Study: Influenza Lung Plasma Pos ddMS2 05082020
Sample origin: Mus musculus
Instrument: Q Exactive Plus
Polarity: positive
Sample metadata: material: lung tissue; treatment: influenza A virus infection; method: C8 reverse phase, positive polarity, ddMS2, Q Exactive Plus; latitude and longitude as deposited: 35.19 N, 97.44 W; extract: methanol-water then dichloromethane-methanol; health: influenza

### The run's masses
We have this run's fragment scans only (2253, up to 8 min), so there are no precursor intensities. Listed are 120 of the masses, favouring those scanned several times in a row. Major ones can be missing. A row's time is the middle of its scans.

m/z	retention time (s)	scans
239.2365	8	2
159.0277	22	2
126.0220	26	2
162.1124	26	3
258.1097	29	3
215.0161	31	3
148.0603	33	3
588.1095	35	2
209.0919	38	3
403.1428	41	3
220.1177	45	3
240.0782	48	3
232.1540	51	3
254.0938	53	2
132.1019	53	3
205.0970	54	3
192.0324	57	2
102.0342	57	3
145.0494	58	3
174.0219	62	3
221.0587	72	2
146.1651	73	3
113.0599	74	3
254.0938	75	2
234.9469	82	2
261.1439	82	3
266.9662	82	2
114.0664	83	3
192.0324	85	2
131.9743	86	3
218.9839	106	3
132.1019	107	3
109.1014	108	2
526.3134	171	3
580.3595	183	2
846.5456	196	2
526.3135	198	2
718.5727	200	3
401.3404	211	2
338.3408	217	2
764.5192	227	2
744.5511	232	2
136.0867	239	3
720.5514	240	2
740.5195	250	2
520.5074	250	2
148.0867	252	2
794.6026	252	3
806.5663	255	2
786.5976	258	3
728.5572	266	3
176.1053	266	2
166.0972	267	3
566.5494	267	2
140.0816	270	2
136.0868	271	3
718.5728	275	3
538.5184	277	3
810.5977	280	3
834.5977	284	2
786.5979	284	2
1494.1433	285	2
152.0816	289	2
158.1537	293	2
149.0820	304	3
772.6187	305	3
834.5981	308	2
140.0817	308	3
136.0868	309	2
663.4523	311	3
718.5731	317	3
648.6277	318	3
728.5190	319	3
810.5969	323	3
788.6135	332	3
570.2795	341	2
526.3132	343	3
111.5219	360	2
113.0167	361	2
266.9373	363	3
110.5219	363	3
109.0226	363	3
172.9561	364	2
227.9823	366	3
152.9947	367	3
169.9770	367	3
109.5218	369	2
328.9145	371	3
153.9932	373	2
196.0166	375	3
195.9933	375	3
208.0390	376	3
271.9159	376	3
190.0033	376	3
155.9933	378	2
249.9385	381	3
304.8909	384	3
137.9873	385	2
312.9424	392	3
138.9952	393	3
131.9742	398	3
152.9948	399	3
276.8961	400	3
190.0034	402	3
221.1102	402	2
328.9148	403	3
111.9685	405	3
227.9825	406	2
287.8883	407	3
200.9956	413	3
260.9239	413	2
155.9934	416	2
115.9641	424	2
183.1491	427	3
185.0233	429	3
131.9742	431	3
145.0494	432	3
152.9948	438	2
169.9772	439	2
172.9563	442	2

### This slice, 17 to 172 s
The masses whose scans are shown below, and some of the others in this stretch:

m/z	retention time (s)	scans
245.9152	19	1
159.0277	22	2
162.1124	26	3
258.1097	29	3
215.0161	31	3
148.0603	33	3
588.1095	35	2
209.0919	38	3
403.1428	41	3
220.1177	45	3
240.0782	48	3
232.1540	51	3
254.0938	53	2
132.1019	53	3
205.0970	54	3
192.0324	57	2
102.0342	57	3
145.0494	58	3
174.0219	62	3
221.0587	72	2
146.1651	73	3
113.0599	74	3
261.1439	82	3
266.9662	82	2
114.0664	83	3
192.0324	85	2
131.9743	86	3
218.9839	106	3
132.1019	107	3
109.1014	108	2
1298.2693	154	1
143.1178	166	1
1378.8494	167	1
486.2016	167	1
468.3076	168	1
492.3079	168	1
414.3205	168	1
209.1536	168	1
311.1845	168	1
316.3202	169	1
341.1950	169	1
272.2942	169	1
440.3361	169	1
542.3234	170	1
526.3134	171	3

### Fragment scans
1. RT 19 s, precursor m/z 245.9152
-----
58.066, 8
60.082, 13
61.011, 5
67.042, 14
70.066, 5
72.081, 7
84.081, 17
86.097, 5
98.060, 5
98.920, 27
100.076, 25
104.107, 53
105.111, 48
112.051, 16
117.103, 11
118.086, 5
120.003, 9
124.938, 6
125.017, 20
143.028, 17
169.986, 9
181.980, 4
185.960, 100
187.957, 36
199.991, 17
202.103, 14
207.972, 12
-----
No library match. Formula: undetermined.

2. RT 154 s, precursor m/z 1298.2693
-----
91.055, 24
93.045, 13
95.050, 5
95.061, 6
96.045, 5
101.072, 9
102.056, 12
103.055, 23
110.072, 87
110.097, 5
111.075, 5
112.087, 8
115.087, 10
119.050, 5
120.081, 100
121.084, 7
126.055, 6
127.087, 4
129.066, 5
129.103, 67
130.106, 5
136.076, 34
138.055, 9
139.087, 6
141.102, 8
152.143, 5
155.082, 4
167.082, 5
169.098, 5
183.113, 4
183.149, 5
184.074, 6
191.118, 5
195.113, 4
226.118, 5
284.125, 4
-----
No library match. Formula: undetermined. Low-mass fragments fit 129.066 C5H9N2O2+, 126.055 C6H8NO2+, 120.081 C8H10N+, 115.087 C5H11N2O+, 112.087 C5H10N3+, 110.097 C7H12N+, 110.072 C5H8N3+, 103.055 C8H7+, 102.056 C4H8NO2+, 101.072 C4H9N2O+, 95.061 C5H7N2+, 95.050 C6H7O+, 93.045 C5H5N2+, 91.055 C7H7+. Often a marker: 120.081 (phenylalanine immonium), 110.072 (histidine immonium), 91.055 (benzyl or tropylium); isomers are possible.

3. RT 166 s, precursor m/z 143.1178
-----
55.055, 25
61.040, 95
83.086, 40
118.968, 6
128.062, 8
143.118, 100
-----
Composition C7H15N2O+; not identified further. Possibly formed in the source.
Peak formulas, by exact mass: 143.118 = precursor | 83.086 = C6H11+ (CH4N2O lost) | 55.055 = C4H7+ (C3H8N2O lost)

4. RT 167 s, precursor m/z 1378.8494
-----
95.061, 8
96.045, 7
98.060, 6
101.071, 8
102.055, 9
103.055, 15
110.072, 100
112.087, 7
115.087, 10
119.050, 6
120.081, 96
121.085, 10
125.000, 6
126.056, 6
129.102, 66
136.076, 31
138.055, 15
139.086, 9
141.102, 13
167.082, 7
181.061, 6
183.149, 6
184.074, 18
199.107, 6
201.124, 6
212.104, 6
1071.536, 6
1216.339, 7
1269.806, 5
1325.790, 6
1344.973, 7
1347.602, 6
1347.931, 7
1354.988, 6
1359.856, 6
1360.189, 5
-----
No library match. Formula: undetermined. Low-mass fragments fit 136.076 C8H10NO+, 126.056 C6H8NO2+, 120.081 C8H10N+, 115.087 C5H11N2O+, 112.087 C5H10N3+, 110.072 C5H8N3+, 103.055 C8H7+, 102.055 C4H8NO2+, 101.071 C4H9N2O+, 98.060 C5H8NO+, 96.045 C5H6NO+, 95.061 C5H7N2+. Often a marker: 136.076 (tyrosine immonium), 120.081 (phenylalanine immonium), 110.072 (histidine immonium); isomers are possible.

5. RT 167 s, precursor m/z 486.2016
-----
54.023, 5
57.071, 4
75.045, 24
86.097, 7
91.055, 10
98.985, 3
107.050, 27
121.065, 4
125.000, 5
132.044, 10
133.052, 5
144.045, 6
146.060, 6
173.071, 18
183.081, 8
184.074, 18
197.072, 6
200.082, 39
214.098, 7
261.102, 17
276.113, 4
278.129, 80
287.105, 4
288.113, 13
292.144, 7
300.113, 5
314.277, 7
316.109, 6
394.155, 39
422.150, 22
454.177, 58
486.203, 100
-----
Likely formula C28H27N3O5 ([M+H]+, ion C28H28N3O5+). Likely class: Benzene and substituted derivatives.
Peak formulas, by exact mass: 486.203 = precursor | 454.177 = C27H24N3O4+ (CH4O lost) | 422.150 = C26H20N3O3+ | 394.155 = C25H20N3O2+ (C3H8O3 lost) | 316.109 = C19H14N3O2+ | 292.144 = C18H18N3O+ | 288.113 = C18H14N3O+ | 287.105 = C15H15N2O4+ | 278.129 = C17H16N3O+ | 261.102 = C17H13N2O+ | 214.098 = C12H12N3O+ | 200.082 = C11H10N3O+ | 197.072 = C12H9N2O+ | 183.081 = C13H11O+ | 173.071 = C10H9N2O+ | 146.060 = C9H8NO+ | 144.045 = C9H6NO+ | 132.044 = C8H6NO+ | 121.065 = C8H9O+ | 107.050 = C7H7O+ | 91.055 = C7H7+ | 86.097 = C5H12N+ | 75.045 = C3H7O2+ | 57.071 = C4H9+

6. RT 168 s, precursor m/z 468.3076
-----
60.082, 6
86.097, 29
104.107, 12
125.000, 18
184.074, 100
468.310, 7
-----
Fragments are those of a lysophosphatidylcholine. Mass fits LPC 14:0, C22H46NO7P, as [M+H]+. Branching and the place of the chain on the backbone are not determined.
Peak formulas, by exact mass: 468.310 = precursor | 184.074 = C5H15NO4P+ | 125.000 = C2H6O4P+ | 104.107 = C5H14NO+ | 86.097 = C5H12N+ | 60.082 = C3H10N+

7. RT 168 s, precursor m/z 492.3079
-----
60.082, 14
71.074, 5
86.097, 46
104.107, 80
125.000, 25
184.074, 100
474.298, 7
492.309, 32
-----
LPC 16:2, C24H46NO7P, [M+H]+; lysophosphatidylcholine by its class-specific fragments.
Peak formulas, by exact mass: 492.309 = precursor | 184.074 = C5H15NO4P+ | 125.000 = C2H6O4P+ | 104.107 = C5H14NO+ | 86.097 = C5H12N+ | 60.082 = C3H10N+

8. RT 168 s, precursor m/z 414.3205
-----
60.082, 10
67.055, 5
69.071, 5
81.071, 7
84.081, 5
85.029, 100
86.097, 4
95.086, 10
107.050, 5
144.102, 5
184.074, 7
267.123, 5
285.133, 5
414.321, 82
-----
Level 3: CAR 16:1;O | C23H43NO5 | [M+H]+. The places of the oxygens and of any double bond are not determined.
Peak formulas, by exact mass: 414.321 = precursor | 144.102 = C7H14NO2+ | 107.050 = C7H7O+ | 95.086 = C7H11+ | 86.097 = C5H12N+ | 85.029 = C4H5O2+ | 84.081 = C5H10N+ | 81.071 = C6H9+ | 69.071 = C5H9+ | 67.055 = C5H7+ | 60.082 = C3H10N+

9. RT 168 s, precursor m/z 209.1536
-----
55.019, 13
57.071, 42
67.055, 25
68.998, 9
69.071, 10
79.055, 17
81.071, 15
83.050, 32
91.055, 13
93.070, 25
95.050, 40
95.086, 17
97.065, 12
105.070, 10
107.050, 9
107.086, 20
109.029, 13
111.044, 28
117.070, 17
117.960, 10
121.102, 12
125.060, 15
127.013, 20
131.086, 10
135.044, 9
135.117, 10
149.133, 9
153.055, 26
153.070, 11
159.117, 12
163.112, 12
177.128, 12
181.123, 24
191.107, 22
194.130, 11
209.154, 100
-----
Composition C13H21O2+; not identified further.
Peak formulas, by exact mass: 209.154 = precursor | 194.130 = C12H18O2+• | 181.123 = C11H17O2+ (C2H4 lost) | 177.128 = C12H17O+ (CH4O lost) | 163.112 = C11H15O+ (C2H6O lost) | 159.117 = C12H15+ | 149.133 = C11H17+ (C2H4O2 lost) | 135.117 = C10H15+ (C3H6O2 lost) | 131.086 = C10H11+ | 125.060 = C7H9O2+ (C6H12 lost) | 121.102 = C9H13+ (C4H8O2 lost) | 111.044 = C6H7O2+ (C7H14 lost) | 109.029 = C6H5O2+ | 107.086 = C8H11+ | 107.050 = C7H7O+ | 105.070 = C8H9+ | 97.065 = C6H9O+ | 95.086 = C7H11+ | 95.050 = C6H7O+ | 93.070 = C7H9+ | 91.055 = C7H7+ | 83.050 = C5H7O+ | 81.071 = C6H9+ | 79.055 = C6H7+ | 69.071 = C5H9+ | 68.998 = C3HO2+ | 67.055 = C5H7+ | 57.071 = C4H9+ | 55.019 = C3H3O+

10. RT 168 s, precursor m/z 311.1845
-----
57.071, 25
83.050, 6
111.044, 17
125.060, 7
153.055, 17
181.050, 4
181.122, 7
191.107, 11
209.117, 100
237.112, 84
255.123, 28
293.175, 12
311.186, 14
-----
Composition C17H27O5+; not identified further.
Peak formulas, by exact mass: 311.186 = precursor | 293.175 = C17H25O4+ (H2O lost) | 255.123 = C13H19O5+ (C4H8 lost) | 237.112 = C13H17O4+ (C4H10O lost) | 209.117 = C12H17O3+ | 191.107 = C12H15O2+ | 181.122 = C11H17O2+ | 181.050 = C9H9O4+ | 153.055 = C8H9O3+ | 125.060 = C7H9O2+ | 111.044 = C6H7O2+ | 83.050 = C5H7O+ | 57.071 = C4H9+

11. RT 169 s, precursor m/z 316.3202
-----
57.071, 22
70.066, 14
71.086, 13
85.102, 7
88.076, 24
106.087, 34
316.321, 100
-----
Composition C19H42NO2+; not identified further.
Peak formulas, by exact mass: 316.321 = precursor | 85.102 = C6H13+ | 71.086 = C5H11+ | 57.071 = C4H9+

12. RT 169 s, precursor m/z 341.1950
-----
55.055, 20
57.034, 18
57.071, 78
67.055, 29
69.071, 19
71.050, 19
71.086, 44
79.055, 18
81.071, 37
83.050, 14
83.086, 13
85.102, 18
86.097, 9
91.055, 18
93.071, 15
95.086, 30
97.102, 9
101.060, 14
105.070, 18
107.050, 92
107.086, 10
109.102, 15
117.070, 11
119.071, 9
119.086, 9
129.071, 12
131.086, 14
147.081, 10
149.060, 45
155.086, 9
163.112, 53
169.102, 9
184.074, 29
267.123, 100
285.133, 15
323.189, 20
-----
Likely formula C18H28O6 ([M+H]+, ion C18H29O6+). Likely class: Benzene and substituted derivatives.
Chance of each structure for C18H28O6 [M+H]+: 0.21 CC(C)(C)c1cc(CCC(=O)OCC(CO)(CO)CO)ccc1O (in silico) | 0.79 none of these
Peak formulas, by exact mass: 285.133 = C14H21O6+ (C4H8 lost) | 267.123 = C14H19O5+ (C4H10O lost) | 169.102 = C13H13+ | 163.112 = C11H15O+ | 155.086 = C12H11+ | 149.060 = C9H9O2+ | 147.081 = C10H11O+ | 131.086 = C10H11+ | 129.071 = C10H9+ | 119.086 = C9H11+ | 119.071 = C5H11O3+ | 117.070 = C9H9+ | 109.102 = C8H13+ | 107.086 = C8H11+ | 107.050 = C7H7O+ | 105.070 = C8H9+ | 101.060 = C5H9O2+ | 97.102 = C7H13+ | 95.086 = C7H11+ | 93.071 = C7H9+ | 91.055 = C7H7+ | 85.102 = C6H13+ | 83.086 = C6H11+ | 83.050 = C5H7O+ | 81.071 = C6H9+ | 79.055 = C6H7+ | 71.086 = C5H11+ | 71.050 = C4H7O+ | 69.071 = C5H9+ | 67.055 = C5H7+ | 57.071 = C4H9+ | 57.034 = C3H5O+ | 55.055 = C4H7+

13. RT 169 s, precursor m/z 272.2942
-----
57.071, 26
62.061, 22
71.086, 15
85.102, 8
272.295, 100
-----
Likely formula C17H37NO ([M+H]+, ion C17H38NO+).
Chance of each structure for C17H37NO [M+H]+: 0.12 CCCCCCCCCCCCCC(C)NCCO (in silico) | 0.10 2-pentadecoxyethanamine, CCCCCCCCCCCCCCCOCCN | 0.78 none of these
Peak formulas, by exact mass: 272.295 = precursor | 85.102 = C6H13+ | 71.086 = C5H11+ | 62.061 = C2H8NO+ | 57.071 = C4H9+

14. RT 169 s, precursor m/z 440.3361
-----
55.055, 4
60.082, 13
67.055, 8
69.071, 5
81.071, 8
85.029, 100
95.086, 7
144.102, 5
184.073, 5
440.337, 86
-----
Level 3: CAR 18:2;O | C25H45NO5 | [M+H]+.
Peak formulas, by exact mass: 440.337 = precursor | 144.102 = C7H14NO2+ | 95.086 = C7H11+ | 85.029 = C4H5O2+ | 81.071 = C6H9+ | 69.071 = C5H9+ | 67.055 = C5H7+ | 60.082 = C3H10N+ | 55.055 = C4H7+

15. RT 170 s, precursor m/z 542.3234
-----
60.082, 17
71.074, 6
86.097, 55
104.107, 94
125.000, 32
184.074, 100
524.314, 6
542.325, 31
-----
[M+H]+ of LPC 20:5, C28H48NO7P (rule-based lipid annotation).
Peak formulas, by exact mass: 542.325 = precursor | 524.314 = C28H47NO6P+ (H2O lost) | 184.074 = C5H15NO4P+ | 125.000 = C2H6O4P+ | 104.107 = C5H14NO+ | 86.097 = C5H12N+ | 60.082 = C3H10N+

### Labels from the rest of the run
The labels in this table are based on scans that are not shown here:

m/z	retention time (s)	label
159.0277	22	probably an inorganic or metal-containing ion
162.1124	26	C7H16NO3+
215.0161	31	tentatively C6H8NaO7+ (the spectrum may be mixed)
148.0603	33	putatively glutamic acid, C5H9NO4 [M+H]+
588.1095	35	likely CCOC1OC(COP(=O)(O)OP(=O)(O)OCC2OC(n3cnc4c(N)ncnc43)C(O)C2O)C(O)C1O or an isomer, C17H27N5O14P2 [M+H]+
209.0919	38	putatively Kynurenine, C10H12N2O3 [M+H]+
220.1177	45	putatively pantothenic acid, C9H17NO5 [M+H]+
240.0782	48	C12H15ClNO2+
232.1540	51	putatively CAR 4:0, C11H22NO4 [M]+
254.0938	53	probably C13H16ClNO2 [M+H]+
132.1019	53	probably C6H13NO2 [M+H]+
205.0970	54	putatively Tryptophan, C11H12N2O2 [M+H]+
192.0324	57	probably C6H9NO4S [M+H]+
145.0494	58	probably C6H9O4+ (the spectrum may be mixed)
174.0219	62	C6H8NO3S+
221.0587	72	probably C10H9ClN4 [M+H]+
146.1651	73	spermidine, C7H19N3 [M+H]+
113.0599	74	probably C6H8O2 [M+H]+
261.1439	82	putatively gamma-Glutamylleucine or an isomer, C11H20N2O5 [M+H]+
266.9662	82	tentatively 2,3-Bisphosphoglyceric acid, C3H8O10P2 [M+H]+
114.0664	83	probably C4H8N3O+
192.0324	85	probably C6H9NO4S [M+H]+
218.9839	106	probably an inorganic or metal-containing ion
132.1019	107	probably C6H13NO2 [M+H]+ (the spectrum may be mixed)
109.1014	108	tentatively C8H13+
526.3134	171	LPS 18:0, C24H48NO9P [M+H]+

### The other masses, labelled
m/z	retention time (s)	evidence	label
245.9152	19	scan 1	no label
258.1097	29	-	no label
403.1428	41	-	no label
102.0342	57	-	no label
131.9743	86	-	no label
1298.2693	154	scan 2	no label
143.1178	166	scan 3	C7H15N2O+
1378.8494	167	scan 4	no label
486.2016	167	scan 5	probably C28H27N3O5 [M+H]+
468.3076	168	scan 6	LPC 14:0, C22H46NO7P [M+H]+
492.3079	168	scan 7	LPC 16:2, C24H46NO7P [M+H]+
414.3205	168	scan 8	CAR 16:1;O, C23H43NO5 [M+H]+
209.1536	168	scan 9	C13H21O2+
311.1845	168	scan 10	C17H27O5+
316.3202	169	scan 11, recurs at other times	C19H42NO2+ (perhaps background, or a peak's tail)
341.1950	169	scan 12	probably C18H28O6 [M+H]+
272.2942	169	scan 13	probably C17H37NO [M+H]+
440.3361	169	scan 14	CAR 18:2;O, C25H45NO5 [M+H]+
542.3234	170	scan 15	LPC 20:5, C28H48NO7P [M+H]+